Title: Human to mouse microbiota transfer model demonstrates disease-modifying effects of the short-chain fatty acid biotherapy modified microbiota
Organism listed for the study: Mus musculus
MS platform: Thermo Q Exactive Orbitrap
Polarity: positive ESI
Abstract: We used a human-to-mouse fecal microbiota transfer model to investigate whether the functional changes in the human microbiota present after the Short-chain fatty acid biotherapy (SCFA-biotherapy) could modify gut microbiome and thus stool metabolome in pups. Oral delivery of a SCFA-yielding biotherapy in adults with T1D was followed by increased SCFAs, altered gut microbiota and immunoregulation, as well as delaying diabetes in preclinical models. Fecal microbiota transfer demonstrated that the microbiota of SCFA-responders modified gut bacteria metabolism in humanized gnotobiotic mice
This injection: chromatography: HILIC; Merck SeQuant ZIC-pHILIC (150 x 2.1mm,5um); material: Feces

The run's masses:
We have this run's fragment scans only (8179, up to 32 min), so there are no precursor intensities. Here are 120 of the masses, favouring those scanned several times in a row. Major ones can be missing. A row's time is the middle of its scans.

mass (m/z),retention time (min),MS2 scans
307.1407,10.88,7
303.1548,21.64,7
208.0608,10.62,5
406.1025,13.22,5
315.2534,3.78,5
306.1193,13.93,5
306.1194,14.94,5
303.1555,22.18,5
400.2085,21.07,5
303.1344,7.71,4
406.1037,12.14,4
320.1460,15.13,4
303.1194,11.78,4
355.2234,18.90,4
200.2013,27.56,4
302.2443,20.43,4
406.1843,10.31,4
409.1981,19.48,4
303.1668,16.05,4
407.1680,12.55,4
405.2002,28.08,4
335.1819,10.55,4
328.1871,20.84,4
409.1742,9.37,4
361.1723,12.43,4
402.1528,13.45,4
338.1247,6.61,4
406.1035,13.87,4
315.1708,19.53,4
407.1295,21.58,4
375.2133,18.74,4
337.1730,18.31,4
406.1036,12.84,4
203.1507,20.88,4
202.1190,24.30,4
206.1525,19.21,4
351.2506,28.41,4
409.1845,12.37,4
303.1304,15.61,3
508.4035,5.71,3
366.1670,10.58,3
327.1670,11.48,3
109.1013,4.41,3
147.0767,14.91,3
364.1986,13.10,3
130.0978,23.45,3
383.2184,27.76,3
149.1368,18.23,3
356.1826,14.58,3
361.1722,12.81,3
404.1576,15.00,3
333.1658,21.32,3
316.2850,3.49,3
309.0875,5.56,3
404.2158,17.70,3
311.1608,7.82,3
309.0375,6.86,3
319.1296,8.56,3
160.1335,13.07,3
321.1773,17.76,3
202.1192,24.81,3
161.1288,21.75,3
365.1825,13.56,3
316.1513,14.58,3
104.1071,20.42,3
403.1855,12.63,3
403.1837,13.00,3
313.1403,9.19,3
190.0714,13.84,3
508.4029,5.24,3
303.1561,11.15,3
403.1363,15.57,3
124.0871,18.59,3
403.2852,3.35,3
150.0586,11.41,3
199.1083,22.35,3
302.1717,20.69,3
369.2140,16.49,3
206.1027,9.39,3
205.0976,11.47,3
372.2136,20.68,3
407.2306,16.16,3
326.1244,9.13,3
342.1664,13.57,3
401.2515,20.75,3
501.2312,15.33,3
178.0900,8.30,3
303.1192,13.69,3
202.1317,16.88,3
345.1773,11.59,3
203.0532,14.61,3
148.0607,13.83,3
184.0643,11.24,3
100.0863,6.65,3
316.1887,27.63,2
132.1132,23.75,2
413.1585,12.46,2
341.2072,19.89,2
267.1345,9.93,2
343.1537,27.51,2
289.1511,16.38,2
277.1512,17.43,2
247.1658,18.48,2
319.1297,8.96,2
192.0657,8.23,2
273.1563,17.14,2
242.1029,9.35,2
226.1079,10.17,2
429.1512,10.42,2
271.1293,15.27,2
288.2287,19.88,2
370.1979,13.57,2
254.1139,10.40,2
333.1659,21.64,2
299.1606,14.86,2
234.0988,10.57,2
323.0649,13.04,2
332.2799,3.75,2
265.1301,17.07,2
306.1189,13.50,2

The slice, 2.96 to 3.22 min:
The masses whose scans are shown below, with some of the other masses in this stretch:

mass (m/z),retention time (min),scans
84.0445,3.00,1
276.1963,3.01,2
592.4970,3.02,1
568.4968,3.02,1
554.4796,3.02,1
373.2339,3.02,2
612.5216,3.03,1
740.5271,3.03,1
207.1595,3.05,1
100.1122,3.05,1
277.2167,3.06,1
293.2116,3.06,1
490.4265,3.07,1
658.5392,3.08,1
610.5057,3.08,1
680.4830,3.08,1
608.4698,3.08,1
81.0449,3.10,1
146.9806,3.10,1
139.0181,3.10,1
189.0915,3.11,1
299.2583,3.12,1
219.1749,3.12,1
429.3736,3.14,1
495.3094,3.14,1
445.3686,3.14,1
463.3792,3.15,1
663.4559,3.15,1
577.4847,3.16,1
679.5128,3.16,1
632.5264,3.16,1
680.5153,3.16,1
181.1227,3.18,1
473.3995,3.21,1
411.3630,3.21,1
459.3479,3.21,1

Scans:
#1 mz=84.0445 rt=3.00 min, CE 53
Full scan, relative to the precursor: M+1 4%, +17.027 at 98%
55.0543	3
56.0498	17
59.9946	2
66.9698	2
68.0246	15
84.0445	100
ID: Composition C4H6NO+; not identified further.

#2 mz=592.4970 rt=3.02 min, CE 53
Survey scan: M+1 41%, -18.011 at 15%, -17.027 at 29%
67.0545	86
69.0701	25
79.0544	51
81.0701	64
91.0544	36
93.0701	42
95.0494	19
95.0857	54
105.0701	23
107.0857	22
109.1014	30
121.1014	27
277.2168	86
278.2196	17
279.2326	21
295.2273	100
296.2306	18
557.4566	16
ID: Ion C36H66NO5+, likely [M+NH4]+ of C36H62O5; structure open.
Peaks:
- 557.4566 C36H61O4+
- 295.2273 C18H31O3+
- 279.2326 C18H31O2+
- 277.2168 C18H29O2+
- 121.1014 C9H13+
- 109.1014 C8H13+
- 107.0857 C8H11+
- 105.0701 C8H9+
- 95.0857 C7H11+
- 95.0494 C6H7O+
- 93.0701 C7H9+
- 91.0544 C7H7+
- 81.0701 C6H9+
- 79.0544 C6H7+
- 69.0701 C5H9+
- 67.0545 C5H7+

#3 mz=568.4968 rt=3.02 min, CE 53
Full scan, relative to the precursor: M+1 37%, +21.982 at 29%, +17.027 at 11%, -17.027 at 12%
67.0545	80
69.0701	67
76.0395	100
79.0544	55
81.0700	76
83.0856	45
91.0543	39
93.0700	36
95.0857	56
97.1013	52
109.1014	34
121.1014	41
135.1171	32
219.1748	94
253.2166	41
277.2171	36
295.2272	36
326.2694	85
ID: Low-mass fragments fit 135.1171 C10H15+, 121.1014 C9H13+, 109.1014 C8H13+, 97.1013 C7H13+, 95.0857 C7H11+, 93.0700 C7H9+, 91.0543 C7H7+, 83.0856 C6H11+, 81.0700 C6H9+, 79.0544 C6H7+, 76.0395 C2H6NO2+, 69.0701 C5H9+, 67.0545 C5H7+. Commonly read as 91.0543 (benzyl or tropylium), though other structures fit. No formula scored well. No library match.

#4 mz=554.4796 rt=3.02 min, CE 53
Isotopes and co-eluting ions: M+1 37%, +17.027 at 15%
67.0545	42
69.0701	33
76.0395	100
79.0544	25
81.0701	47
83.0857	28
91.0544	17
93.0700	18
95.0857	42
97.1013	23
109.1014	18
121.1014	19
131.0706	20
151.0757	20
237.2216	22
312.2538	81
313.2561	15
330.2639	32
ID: Composition C33H64NO5+; not identified further. Likely class: Carboxylic acids and derivatives.
Peaks:
- 330.2639 C18H36NO4+
- 312.2538 C18H34NO3+
- 237.2216 C16H29O+
- 151.0757 C9H11O2+
- 131.0706 C6H11O3+
- 121.1014 C9H13+
- 109.1014 C8H13+
- 97.1013 C7H13+
- 95.0857 C7H11+
- 93.0700 C7H9+
- 91.0544 C7H7+
- 83.0857 C6H11+
- 81.0701 C6H9+
- 79.0544 C6H7+
- 76.0395 C2H6NO2+
- 69.0701 C5H9+
- 67.0545 C5H7+

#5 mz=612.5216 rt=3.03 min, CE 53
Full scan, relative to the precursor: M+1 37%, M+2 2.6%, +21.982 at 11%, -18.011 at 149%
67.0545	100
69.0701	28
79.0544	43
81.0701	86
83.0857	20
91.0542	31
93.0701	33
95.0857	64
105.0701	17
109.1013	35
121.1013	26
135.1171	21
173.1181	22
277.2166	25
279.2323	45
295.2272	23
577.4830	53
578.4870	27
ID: Ion formula probably C36H70NO6+.
Peaks:
- 577.4830 C36H65O5+
- 295.2272 C18H31O3+
- 279.2323 C18H31O2+
- 277.2166 C18H29O2+
- 173.1181 C9H17O3+
- 135.1171 C10H15+
- 121.1013 C9H13+
- 109.1013 C8H13+
- 105.0701 C8H9+
- 95.0857 C7H11+
- 93.0701 C7H9+
- 91.0542 C7H7+
- 83.0857 C6H11+
- 81.0701 C6H9+
- 79.0544 C6H7+
- 69.0701 C5H9+
- 67.0545 C5H7+

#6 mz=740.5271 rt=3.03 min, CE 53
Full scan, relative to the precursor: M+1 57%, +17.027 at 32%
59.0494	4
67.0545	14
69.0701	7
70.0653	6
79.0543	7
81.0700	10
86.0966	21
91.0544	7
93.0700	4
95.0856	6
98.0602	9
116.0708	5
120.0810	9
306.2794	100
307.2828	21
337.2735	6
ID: [M+H]+ of C41H74NO8P; a weak lead is LNAPE 18:2/N-18:2, CCCCCC=CCC=CCCCCCCCC(=O)NCCOP(=O)(O)OCC(O)COC(=O)CCCCCCCC=CCC=CCCCCC or something close to it.
Peaks:
- 337.2735 C21H37O3+
- 306.2794 C20H36NO+
- 120.0810 C8H10N+
- 116.0708 C5H10NO2+
- 98.0602 C5H8NO+
- 95.0856 C7H11+
- 93.0700 C7H9+
- 91.0544 C7H7+
- 86.0966 C5H12N+
- 81.0700 C6H9+
- 79.0543 C6H7+
- 70.0653 C4H8N+
- 69.0701 C5H9+
- 67.0545 C5H7+
- 59.0494 C3H7O+

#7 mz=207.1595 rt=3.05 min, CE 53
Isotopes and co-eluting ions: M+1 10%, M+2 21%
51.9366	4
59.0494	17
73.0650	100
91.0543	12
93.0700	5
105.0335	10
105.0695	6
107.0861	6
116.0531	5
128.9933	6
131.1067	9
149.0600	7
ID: Ion C10H23O4+, likely [M+H]+ of C10H22O4; structure open.
Candidates for C10H22O4 [M+H]+, with the chance of each:
- COCC(C)OCC(C)OCC(C)O: 25%
- 2-[2-(2-methoxypropoxy)propoxy]propan-1-ol, COC(C)COC(C)COC(C)CO: 4%
- something else: 71%
Peaks:
- 131.1067 C7H15O2+
- 107.0861 C8H11+
- 105.0695 C8H9+
- 93.0700 C7H9+
- 91.0543 C7H7+
- 73.0650 C4H9O+
- 59.0494 C3H7O+

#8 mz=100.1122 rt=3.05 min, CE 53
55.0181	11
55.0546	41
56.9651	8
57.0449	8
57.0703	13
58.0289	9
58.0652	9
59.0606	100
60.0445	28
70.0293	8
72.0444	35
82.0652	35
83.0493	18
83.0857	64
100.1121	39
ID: Composition C6H14N+; not identified further. May be an in-source fragment. The spectrum may be mixed.

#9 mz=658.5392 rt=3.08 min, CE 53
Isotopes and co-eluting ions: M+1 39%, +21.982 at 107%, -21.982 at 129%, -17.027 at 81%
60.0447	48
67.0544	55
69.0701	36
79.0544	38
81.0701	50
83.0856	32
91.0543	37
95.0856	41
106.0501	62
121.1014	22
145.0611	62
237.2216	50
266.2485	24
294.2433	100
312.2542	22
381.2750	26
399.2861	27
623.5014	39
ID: [M+NH4]+ of C36H68N2O7; a weak lead is CCCCCCCCCCCCCCCCCCC(=O)OC(CCCCC)CCCCCC(=O)NCC(=O)NC(CO)C(=O)O or something close to it. Likely class: Carboxylic acids and derivatives.
Peaks:
- 623.5014 C36H67N2O6+
- 399.2861 C21H39N2O5+
- 312.2542 C18H34NO3+
- 294.2433 C18H32NO2+
- 266.2485 C17H32NO+
- 237.2216 C16H29O+
- 145.0611 C5H9N2O3+
- 121.1014 C9H13+
- 106.0501 C3H8NO3+
- 95.0856 C7H11+
- 91.0543 C7H7+
- 83.0856 C6H11+
- 81.0701 C6H9+
- 79.0544 C6H7+
- 69.0701 C5H9+
- 67.0544 C5H7+
- 60.0447 C2H6NO+

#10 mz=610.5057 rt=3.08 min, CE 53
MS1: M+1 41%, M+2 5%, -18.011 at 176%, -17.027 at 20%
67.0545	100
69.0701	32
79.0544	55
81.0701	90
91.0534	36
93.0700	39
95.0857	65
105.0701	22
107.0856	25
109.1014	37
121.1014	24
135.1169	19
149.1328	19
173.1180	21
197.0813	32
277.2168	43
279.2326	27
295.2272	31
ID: Ion formula probably C36H68NO6+. Another ion of the same compound would help confirm this.
Peaks:
- 295.2272 C18H31O3+
- 279.2326 C18H31O2+
- 277.2168 C18H29O2+
- 197.0813 C10H13O4+
- 173.1180 C9H17O3+
- 149.1328 C11H17+
- 135.1169 C10H15+
- 121.1014 C9H13+
- 109.1014 C8H13+
- 107.0856 C8H11+
- 105.0701 C8H9+
- 95.0857 C7H11+
- 93.0700 C7H9+
- 91.0534 C7H7+
- 81.0701 C6H9+
- 79.0544 C6H7+
- 69.0701 C5H9+
- 67.0545 C5H7+

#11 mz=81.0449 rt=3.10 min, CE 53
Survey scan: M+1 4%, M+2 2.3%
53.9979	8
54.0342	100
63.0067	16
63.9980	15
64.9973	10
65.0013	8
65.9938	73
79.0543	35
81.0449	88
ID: Ion C4H5N2+, likely [M+H]+ of C4H4N2; structure open.

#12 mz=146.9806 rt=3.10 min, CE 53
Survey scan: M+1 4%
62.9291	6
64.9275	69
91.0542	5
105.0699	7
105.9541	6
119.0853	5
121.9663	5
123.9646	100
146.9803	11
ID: Likely inorganic or metal-containing ion.

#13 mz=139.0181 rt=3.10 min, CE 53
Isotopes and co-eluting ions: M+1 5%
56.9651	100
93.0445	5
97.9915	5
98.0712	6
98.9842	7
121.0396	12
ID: Probably not a sample metabolite as such: calcium adduct ion, CaC4H7N2O+.

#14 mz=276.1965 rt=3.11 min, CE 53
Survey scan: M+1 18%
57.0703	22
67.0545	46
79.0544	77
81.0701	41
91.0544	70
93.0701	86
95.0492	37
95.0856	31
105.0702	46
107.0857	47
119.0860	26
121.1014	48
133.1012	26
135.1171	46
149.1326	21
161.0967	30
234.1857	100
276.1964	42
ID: Composition C17H26NO2+; not identified further.
Peaks:
- 276.1964 precursor
- 234.1857 C15H24NO+
- 161.0967 C11H13O+
- 149.1326 C11H17+
- 135.1171 C10H15+
- 133.1012 C10H13+
- 121.1014 C9H13+
- 119.0860 C9H11+
- 107.0857 C8H11+
- 105.0702 C8H9+
- 95.0856 C7H11+
- 95.0492 C6H7O+
- 93.0701 C7H9+
- 91.0544 C7H7+
- 81.0701 C6H9+
- 79.0544 C6H7+
- 67.0545 C5H7+
- 57.0703 C4H9+

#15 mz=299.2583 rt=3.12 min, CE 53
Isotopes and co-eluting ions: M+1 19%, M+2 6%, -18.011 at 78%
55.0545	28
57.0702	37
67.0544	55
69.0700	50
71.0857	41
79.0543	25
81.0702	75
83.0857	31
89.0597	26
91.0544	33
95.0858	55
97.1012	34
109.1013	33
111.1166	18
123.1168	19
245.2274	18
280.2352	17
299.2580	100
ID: Composition C18H35O3+; not identified further.
Peaks:
- 299.2580 precursor
- 245.2274 C18H29+
- 123.1168 C9H15+
- 111.1166 C8H15+
- 109.1013 C8H13+
- 97.1012 C7H13+
- 95.0858 C7H11+
- 91.0544 C7H7+
- 83.0857 C6H11+
- 81.0702 C6H9+
- 79.0543 C6H7+
- 71.0857 C5H11+
- 69.0700 C5H9+
- 67.0544 C5H7+
- 57.0702 C4H9+
- 55.0545 C4H7+

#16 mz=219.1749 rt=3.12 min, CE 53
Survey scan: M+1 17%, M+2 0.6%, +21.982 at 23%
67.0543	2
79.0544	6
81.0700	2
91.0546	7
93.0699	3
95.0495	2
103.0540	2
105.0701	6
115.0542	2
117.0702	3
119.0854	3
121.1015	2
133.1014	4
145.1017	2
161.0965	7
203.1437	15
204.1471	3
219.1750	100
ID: Composition C15H23O+; not identified further.
Peaks:
- 219.1750 precursor
- 203.1437 C14H19O+
- 161.0965 C11H13O+
- 145.1017 C11H13+
- 133.1014 C10H13+
- 121.1015 C9H13+
- 119.0854 C9H11+
- 117.0702 C9H9+
- 115.0542 C9H7+
- 105.0701 C8H9+
- 103.0540 C8H7+
- 95.0495 C6H7O+
- 93.0699 C7H9+
- 91.0546 C7H7+
- 81.0700 C6H9+
- 79.0544 C6H7+
- 67.0543 C5H7+

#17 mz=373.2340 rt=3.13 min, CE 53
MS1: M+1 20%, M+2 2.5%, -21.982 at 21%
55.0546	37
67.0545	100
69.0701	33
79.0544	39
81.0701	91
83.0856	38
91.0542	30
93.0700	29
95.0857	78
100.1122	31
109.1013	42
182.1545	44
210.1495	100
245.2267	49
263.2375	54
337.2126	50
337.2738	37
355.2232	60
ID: Ion formula probably C18H33N2O6+. The call may need more than this one scan.
Peaks:
- 355.2232 C18H31N2O5+
- 337.2126 C18H29N2O4+
- 210.1495 C12H20NO2+
- 182.1545 C11H20NO+
- 109.1013 C8H13+
- 100.1122 C6H14N+
- 95.0857 C7H11+
- 93.0700 C7H9+
- 91.0542 C7H7+
- 83.0856 C6H11+
- 81.0701 C6H9+
- 79.0544 C6H7+
- 69.0701 C5H9+
- 67.0545 C5H7+
- 55.0546 C4H7+

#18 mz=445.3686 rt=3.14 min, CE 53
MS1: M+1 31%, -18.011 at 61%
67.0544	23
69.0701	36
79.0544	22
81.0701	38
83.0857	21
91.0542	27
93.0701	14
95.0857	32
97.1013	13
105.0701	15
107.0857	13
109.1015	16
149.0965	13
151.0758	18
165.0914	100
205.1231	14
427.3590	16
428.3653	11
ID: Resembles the [M+H]+ spectrum of Cholestan-3-One (CC(C)CCCC(C)C1CCC2C3CCC4CC(=O)CCC4(C)C3CCC12C, m/z 387.3621); the precursor differs by +C2H2O2. Formula C29H48O3, [M+H]+. Treat the relationship as a lead only.
Peaks:
- 205.1231 C13H17O2+
- 165.0914 C10H13O2+
- 151.0758 C9H11O2+
- 109.1015 C8H13+
- 107.0857 C8H11+
- 105.0701 C8H9+
- 97.1013 C7H13+
- 95.0857 C7H11+
- 93.0701 C7H9+
- 91.0542 C7H7+
- 83.0857 C6H11+
- 81.0701 C6H9+
- 79.0544 C6H7+
- 69.0701 C5H9+
- 67.0544 C5H7+

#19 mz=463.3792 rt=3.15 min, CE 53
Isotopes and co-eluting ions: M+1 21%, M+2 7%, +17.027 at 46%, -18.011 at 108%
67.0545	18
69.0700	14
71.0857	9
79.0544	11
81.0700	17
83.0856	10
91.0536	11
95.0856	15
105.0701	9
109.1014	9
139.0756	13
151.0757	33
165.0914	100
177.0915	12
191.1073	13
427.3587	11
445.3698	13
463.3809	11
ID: Ion C29H51O4+, likely [M+H]+ of C29H50O4; structure open. Likely class: Prenol lipids.
Candidates for C29H50O4 [M+H]+, with the chance of each:
- Cc1c(C)c2c(c(C)c1O)CCC(C)(CCCC(C)CCCC(C)(O)CCCC(C)(C)O)O2: 18%
- Cc1c(C)c2c(c(C)c1O)CCC(C)(CCCC(C)CC(O)CC(C)CCCC(C)(C)O)O2: 5%
- CC1=C(C)C(=O)C(CCC(C)(O)CCCC(C)CCCC(C)CCCC(C)CO)=C(C)C1=O: 5%
- something else: 72%
Peaks:
- 463.3809 precursor
- 445.3698 C29H49O3+
- 427.3587 C29H47O2+
- 191.1073 C12H15O2+
- 177.0915 C11H13O2+
- 165.0914 C10H13O2+
- 151.0757 C9H11O2+
- 139.0756 C8H11O2+
- 109.1014 C8H13+
- 105.0701 C8H9+
- 95.0856 C7H11+
- 91.0536 C7H7+
- 83.0856 C6H11+
- 81.0700 C6H9+
- 79.0544 C6H7+
- 71.0857 C5H11+
- 69.0700 C5H9+
- 67.0545 C5H7+

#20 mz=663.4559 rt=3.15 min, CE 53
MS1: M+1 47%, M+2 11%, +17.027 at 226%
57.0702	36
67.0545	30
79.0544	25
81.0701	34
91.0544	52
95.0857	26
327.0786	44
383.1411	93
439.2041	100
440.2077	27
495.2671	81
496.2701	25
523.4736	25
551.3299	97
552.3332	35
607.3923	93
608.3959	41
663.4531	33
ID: [M+H]+ of C42H63O4P; probably Tris(2,4-di-tert-butylphenyl)phosphate, CC(C)(C)c1ccc(OP(=O)(Oc2ccc(C(C)(C)C)cc2C(C)(C)C)Oc2ccc(C(C)(C)C)cc2C(C)(C)C)c(C(C)(C)C)c1 or a near isomer.
Candidates for C42H63O4P [M+H]+, with the chance of each:
- Tris(2,4-di-tert-butylphenyl)phosphate, CC(C)(C)c1ccc(OP(=O)(Oc2ccc(C(C)(C)C)cc2C(C)(C)C)Oc2ccc(C(C)(C)C)cc2C(C)(C)C)c(C(C)(C)C)c1: 29%
- tris(3,5-ditert-butylphenyl) phosphate, CC(C)(C)c1cc(OP(=O)(Oc2cc(C(C)(C)C)cc(C(C)(C)C)c2)Oc2cc(C(C)(C)C)cc(C(C)(C)C)c2)cc(C(C)(C)C)c1: 8%
- tris(3,4-ditert-butylphenyl) phosphate, CC(C)(C)c1ccc(OP(=O)(Oc2ccc(C(C)(C)C)c(C(C)(C)C)c2)Oc2ccc(C(C)(C)C)c(C(C)(C)C)c2)cc1C(C)(C)C: 5%
- something else: 58%
Peaks:
- 663.4531 precursor
- 607.3923 C38H56O4P+
- 551.3299 C34H48O4P+
- 495.2671 C30H40O4P+
- 439.2041 C26H32O4P+
- 383.1411 C22H24O4P+
- 327.0786 C18H16O4P+
- 95.0857 C7H11+
- 91.0544 C7H7+
- 81.0701 C6H9+
- 79.0544 C6H7+
- 67.0545 C5H7+
- 57.0702 C4H9+

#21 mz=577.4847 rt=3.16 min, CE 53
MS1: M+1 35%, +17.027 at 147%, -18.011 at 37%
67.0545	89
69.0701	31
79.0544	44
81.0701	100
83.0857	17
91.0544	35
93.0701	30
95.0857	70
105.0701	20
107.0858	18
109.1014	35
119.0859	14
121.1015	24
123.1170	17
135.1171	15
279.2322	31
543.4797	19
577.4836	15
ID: Candidate ion formulas, none certain: C36H65O5+ 0.85. The first would be C36H64O5 as [M+H]+. If C36H65O5+: assigned product ions: 279.2322 C18H31O2+, 135.1171 C10H15+, 123.1170 C9H15+, 121.1015 C9H13+, 119.0859 C9H11+, 109.1014 C8H13+, 107.0858 C8H11+, 105.0701 C8H9+, 95.0857 C7H11+, 93.0701 C7H9+, 91.0544 C7H7+, 83.0857 C6H11+, 81.0701 C6H9+, 79.0544 C6H7+, 69.0701 C5H9+, 67.0545 C5H7+. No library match.

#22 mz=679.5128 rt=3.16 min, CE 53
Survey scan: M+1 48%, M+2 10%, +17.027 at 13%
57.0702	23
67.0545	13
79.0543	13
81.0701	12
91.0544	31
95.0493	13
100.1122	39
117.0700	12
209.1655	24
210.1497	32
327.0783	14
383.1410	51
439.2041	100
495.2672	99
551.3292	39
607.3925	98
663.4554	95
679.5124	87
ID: Low-mass fragments fit 117.0700 C9H9+, 100.1122 C6H14N+, 95.0493 C6H7O+, 91.0544 C7H7+, 81.0701 C6H9+, 79.0543 C6H7+, 67.0545 C5H7+, 57.0702 C4H9+. Commonly read as 91.0544 (benzyl or tropylium), though other structures fit. No formula scored well. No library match.

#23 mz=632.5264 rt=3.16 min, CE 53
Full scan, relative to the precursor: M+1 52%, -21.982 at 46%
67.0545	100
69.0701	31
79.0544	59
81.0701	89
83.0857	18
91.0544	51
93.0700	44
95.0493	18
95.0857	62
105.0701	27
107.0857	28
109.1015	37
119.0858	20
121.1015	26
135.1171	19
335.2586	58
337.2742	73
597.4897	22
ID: DG 18:2_18:3, C39H66O5, [M+NH4]+; diacylglycerol by its class-specific fragments.
Peaks:
- 597.4897 C39H65O4+
- 337.2742 C21H37O3+
- 335.2586 C21H35O3+
- 135.1171 C10H15+
- 121.1015 C9H13+
- 119.0858 C9H11+
- 109.1015 C8H13+
- 107.0857 C8H11+
- 105.0701 C8H9+
- 95.0857 C7H11+
- 95.0493 C6H7O+
- 93.0700 C7H9+
- 91.0544 C7H7+
- 83.0857 C6H11+
- 81.0701 C6H9+
- 79.0544 C6H7+
- 69.0701 C5H9+
- 67.0545 C5H7+

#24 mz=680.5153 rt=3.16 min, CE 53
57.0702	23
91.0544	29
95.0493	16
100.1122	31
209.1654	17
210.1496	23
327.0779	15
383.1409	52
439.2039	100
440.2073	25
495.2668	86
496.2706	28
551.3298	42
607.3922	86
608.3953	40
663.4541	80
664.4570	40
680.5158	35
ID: Low-mass fragments fit 100.1122 C6H14N+, 95.0493 C6H7O+, 91.0544 C7H7+, 57.0702 C4H9+. Commonly read as 91.0544 (benzyl or tropylium), though other structures fit. No formula scored well. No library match. The spectrum may be mixed.

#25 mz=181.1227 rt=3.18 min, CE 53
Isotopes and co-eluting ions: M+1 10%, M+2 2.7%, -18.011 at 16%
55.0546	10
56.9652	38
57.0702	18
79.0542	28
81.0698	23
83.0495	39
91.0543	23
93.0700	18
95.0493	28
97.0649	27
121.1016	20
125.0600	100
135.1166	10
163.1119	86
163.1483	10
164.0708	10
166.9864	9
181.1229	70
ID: Composition C11H17O2+; not identified further.
Peaks:
- 181.1229 precursor
- 163.1119 C11H15O+
- 135.1166 C10H15+
- 125.0600 C7H9O2+
- 121.1016 C9H13+
- 97.0649 C6H9O+
- 95.0493 C6H7O+
- 93.0700 C7H9+
- 91.0543 C7H7+
- 83.0495 C5H7O+
- 81.0698 C6H9+
- 79.0542 C6H7+
- 57.0702 C4H9+
- 55.0546 C4H7+

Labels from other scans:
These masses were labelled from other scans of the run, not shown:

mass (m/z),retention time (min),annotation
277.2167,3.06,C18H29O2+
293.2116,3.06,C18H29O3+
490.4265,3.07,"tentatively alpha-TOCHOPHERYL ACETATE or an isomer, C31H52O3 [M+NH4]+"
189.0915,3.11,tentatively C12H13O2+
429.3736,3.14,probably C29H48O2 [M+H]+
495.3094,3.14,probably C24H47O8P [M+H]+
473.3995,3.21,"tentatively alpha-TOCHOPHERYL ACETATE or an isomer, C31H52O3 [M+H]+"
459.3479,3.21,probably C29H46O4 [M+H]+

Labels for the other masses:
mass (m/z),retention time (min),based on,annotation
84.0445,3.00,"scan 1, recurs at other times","probably C4H6NO+ (perhaps background, or a peak's tail)"
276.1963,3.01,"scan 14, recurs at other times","C17H26NO2+ (perhaps background, or a peak's tail)"
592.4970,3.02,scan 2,probably C36H62O5 [M+NH4]+
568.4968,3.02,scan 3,no label
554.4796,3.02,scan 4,C33H64NO5+
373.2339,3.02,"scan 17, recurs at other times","tentatively C18H33N2O6+ (perhaps background, or a peak's tail)"
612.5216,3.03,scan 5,tentatively C36H70NO6+
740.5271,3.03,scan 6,"tentatively LNAPE 18:2/N-18:2 or an isomer, C41H74NO8P [M+H]+"
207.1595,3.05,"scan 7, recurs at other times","probably C10H22O4 [M+H]+ (perhaps background, or a peak's tail)"
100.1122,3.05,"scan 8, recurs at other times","probably C6H14N+ (the spectrum may be mixed) (perhaps background, or a peak's tail)"
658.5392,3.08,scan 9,"tentatively CCCCCCCCCCCCCCCCCCC(=O)OC(CCCCC)CCCCCC(=O)NCC(=O)NC(CO)C(=O)O or an isomer, C36H68N2O7 [M+NH4]+"
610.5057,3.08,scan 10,tentatively C36H68NO6+
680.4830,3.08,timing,"probably [M+NH4]+ of the molecule that gives 663.4559 (likely Tris(2,4-di-tert-butylphenyl)phosphate or an isomer), usually a lab contaminant"
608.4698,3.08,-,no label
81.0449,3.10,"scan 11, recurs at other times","probably C4H4N2 [M+H]+ (perhaps background, or a peak's tail)"
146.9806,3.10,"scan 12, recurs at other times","probably an inorganic or metal-containing ion (perhaps background, or a peak's tail)"
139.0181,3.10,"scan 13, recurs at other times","probably a calcium adduct ion (perhaps background, or a peak's tail)"
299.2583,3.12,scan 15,C18H35O3+
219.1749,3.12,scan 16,C15H23O+
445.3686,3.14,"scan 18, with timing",probably [M+H-H2O]+ of the molecule that gives 463.3792 (C29H50O4)
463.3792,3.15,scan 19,probably C29H50O4 [M+H]+
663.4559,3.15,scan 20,"likely Tris(2,4-di-tert-butylphenyl)phosphate or an isomer, C42H63O4P [M+H]+, usually a lab contaminant"
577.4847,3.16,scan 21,no label
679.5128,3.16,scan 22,no label
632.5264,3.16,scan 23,"DG 18:2_18:3, C39H66O5 [M+NH4]+"
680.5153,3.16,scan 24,no label
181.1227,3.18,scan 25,C11H17O2+
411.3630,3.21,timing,probably [M+H-H2O]+ of the molecule that gives 429.3736 (C29H48O2)

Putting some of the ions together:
- At 3.14 min, 2 masses probably come from one molecule, C29H48O2: 429.3736 [M+H]+ and 411.3630 [M+H-H2O]+.
- At 3.15 min, 2 masses probably come from one molecule, C29H50O4: 463.3792 [M+H]+ and 445.3686 [M+H-H2O]+.
- At 3.15 min, 2 masses probably come from one molecule, likely Tris(2,4-di-tert-butylphenyl)phosphate or an isomer (C42H63O4P), usually a lab contaminant: 663.4559 [M+H]+ and 680.4830 [M+NH4]+.